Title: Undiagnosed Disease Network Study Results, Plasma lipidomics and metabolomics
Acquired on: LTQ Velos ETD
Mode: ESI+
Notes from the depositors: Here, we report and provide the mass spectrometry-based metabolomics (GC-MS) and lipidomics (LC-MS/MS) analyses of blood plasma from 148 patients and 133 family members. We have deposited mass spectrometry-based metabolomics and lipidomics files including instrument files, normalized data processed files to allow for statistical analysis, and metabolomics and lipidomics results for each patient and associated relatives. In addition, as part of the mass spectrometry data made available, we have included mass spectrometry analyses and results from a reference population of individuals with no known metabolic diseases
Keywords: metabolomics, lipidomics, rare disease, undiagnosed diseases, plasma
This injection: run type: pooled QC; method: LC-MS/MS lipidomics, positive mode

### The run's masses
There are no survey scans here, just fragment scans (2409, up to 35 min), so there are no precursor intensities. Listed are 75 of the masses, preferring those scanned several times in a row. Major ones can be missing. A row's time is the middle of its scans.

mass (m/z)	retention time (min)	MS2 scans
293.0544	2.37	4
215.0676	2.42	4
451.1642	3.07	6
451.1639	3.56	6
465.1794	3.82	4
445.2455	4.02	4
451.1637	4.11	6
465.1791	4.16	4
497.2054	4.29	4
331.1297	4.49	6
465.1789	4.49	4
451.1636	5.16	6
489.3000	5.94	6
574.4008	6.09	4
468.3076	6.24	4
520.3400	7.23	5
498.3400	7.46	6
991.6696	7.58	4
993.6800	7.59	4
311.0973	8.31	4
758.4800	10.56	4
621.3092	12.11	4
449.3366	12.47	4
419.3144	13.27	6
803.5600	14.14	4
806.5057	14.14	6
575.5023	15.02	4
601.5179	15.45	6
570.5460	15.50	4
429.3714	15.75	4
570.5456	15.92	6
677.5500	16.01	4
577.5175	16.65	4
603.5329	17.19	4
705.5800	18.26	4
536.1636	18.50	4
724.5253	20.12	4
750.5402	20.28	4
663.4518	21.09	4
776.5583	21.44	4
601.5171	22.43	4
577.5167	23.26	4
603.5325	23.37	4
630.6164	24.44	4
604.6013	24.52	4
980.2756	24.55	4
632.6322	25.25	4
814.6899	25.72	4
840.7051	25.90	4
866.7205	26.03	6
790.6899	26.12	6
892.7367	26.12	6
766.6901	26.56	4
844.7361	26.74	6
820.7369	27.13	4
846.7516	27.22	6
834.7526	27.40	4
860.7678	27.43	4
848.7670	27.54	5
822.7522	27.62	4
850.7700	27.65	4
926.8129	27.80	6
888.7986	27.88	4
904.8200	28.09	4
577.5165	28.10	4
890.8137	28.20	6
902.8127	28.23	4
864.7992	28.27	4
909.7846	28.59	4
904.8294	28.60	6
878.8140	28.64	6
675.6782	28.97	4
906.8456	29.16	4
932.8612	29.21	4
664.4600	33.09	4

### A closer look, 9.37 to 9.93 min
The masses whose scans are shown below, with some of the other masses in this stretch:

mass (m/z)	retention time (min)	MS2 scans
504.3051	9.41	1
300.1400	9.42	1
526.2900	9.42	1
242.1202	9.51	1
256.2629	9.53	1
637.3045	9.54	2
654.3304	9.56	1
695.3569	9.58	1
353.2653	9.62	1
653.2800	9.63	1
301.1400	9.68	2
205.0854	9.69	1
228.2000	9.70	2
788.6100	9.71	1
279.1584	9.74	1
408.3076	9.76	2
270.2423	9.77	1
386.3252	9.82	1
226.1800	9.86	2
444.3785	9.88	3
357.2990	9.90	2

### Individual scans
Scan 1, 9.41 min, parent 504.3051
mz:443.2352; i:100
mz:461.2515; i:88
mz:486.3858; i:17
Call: The ion is C23H48NNaO7P+. A better scan would help confirm this. Much of the strong signal is not assigned to this ion.

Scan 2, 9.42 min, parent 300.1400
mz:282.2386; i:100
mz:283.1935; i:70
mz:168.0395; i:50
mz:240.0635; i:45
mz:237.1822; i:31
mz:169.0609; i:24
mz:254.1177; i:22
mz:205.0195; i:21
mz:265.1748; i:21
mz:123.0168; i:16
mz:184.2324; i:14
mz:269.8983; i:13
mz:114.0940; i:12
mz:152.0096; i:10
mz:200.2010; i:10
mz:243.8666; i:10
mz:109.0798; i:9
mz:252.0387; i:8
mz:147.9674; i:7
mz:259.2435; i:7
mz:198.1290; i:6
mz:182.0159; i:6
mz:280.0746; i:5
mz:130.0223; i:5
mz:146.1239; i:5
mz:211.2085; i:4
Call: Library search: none. No confident formula.

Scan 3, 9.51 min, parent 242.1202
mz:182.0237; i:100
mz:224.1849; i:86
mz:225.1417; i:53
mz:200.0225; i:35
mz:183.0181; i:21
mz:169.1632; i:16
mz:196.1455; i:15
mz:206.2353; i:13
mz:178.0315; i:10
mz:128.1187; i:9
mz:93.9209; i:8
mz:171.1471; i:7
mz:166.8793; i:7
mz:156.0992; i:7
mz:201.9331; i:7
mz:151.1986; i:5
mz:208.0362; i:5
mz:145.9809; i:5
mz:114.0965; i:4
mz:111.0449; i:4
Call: Ion formula probably C12H20NO2S+. A better scan would help confirm this. Much of the strong signal is not assigned to this ion.

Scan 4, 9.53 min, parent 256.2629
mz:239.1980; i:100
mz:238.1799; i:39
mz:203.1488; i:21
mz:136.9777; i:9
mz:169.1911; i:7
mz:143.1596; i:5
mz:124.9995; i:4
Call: Ion formula probably C16H34NO+. Much of the strong signal is not assigned to this ion.

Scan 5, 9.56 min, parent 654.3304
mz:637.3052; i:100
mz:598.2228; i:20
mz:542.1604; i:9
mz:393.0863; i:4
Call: Ion formula probably C33H54NO8P2+. The call may need more than this one scan.
Structure candidates for C33H50O8P2 [M+NH4]+, most likely first: CC(C)(C)c1ccc(OP2(=O)OCC3(CO2)COP(=O)(Oc2ccc(C(C)(C)C)cc2C(C)(C)C)OC3)c(C(C)(C)C)c1 0.30; none of these 0.70

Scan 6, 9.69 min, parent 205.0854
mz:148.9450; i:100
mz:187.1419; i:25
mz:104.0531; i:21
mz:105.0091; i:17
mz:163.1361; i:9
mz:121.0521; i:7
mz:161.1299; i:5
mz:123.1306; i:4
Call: Ion formula probably C12H13O3+. A better scan would help confirm this. Much of the strong signal is not assigned to this ion.

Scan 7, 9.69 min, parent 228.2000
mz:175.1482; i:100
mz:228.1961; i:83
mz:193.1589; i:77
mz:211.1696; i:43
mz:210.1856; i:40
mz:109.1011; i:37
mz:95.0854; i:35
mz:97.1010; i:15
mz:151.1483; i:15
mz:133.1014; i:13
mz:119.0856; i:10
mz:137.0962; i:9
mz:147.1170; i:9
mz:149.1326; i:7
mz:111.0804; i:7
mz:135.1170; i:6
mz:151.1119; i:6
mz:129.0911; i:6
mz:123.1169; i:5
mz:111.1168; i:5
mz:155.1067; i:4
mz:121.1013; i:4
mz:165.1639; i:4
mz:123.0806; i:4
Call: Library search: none. No confident formula.

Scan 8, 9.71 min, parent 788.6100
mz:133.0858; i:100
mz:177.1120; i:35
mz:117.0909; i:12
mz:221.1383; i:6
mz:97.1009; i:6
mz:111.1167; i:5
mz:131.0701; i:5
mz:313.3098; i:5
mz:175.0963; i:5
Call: [M+NH4]+ of C40H82O13; a weak lead is CCCCCCCCCCCCCCCCOCCOCCOCCOCCOCCOCCOCCOCCOCCOCCOCCOCCO or something close to it. Class: Organooxygen compounds.

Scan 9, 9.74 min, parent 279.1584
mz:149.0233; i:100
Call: [M+H]+ of C16H22O4; a weak lead is Dibutyl phthalate, CCCCOC(=O)c1ccccc1C(=O)OCCCC or something close to it. Class: Benzene and substituted derivatives.

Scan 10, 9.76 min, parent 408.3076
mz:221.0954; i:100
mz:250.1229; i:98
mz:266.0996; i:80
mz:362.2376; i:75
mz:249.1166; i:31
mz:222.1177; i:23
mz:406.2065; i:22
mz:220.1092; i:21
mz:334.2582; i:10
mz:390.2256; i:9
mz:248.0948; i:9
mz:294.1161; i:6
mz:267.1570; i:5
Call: Ion formula probably C22H43NNaO4+. Another ion of the same compound would help confirm this. Much of the strong signal is not assigned to this ion.

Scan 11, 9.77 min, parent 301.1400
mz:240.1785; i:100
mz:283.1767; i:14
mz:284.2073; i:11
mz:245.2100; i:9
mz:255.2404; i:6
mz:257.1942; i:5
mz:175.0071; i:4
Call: Ion formula probably C16H22NaO4+. A better scan would help confirm this.

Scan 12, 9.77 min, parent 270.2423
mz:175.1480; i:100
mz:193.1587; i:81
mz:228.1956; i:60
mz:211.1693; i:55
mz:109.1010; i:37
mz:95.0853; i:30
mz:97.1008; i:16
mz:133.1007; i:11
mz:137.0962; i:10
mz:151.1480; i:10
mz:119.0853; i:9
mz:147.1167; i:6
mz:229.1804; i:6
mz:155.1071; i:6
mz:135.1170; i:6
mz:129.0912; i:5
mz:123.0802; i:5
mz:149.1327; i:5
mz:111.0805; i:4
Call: The ion is C16H32NO2+.

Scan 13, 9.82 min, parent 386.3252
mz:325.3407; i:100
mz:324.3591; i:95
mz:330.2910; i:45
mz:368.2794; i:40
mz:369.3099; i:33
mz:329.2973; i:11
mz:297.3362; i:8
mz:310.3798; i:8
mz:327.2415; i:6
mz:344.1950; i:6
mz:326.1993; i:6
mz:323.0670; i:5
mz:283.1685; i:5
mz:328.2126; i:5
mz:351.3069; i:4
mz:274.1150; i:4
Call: The ion is C22H44NO4+. A better scan would help confirm this.

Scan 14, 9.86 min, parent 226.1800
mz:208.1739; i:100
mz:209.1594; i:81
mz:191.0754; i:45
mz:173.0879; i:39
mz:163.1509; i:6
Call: The ion is C13H24NO2+. A better scan would help confirm this. Much of the strong signal is not assigned to this ion.

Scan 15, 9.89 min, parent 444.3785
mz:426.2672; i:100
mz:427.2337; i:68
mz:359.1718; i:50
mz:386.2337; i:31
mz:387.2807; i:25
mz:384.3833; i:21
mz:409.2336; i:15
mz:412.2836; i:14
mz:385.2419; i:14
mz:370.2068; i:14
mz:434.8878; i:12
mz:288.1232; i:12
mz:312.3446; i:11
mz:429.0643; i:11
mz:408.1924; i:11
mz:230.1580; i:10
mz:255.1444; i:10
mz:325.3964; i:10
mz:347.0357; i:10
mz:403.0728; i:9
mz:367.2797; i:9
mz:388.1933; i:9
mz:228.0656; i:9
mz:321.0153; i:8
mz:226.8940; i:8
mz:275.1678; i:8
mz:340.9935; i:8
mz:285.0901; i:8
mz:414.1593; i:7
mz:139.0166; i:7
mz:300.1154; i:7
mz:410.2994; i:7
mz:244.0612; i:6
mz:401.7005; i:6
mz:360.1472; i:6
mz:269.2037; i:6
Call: Ion formula probably C24H50N3O4+. A better scan would help confirm this. Much of the strong signal is not assigned to this ion.

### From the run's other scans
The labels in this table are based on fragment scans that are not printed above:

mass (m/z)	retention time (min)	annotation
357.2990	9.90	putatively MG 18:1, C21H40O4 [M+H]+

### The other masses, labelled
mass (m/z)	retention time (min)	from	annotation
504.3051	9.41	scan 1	probably C23H48NNaO7P+ (the spectrum may be mixed)
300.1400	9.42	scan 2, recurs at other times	unknown (perhaps background, or a peak's tail)
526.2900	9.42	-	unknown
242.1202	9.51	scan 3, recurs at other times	tentatively C12H20NO2S+ (the spectrum may be mixed) (perhaps background, or a peak's tail)
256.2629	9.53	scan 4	tentatively C16H34NO+ (the spectrum may be mixed)
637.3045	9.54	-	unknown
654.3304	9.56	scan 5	tentatively C33H54NO8P2+
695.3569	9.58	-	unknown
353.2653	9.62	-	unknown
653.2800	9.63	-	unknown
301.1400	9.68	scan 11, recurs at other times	tentatively C16H22NaO4+ (perhaps background, or a peak's tail)
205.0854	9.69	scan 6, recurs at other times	tentatively C12H13O3+ (the spectrum may be mixed) (perhaps background, or a peak's tail)
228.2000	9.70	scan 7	unknown
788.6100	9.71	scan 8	tentatively CCCCCCCCCCCCCCCCOCCOCCOCCOCCOCCOCCOCCOCCOCCOCCOCCOCCO or an isomer, C40H82O13 [M+NH4]+, usually a lab contaminant
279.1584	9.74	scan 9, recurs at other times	tentatively Dibutyl phthalate or an isomer, C16H22O4 [M+H]+, usually a lab contaminant (perhaps background, or a peak's tail)
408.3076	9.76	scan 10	tentatively C22H43NNaO4+ (the spectrum may be mixed)
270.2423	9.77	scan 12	C16H32NO2+
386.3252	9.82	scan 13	probably C22H44NO4+
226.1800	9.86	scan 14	probably C13H24NO2+ (the spectrum may be mixed)
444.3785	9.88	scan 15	tentatively C24H50N3O4+ (the spectrum may be mixed)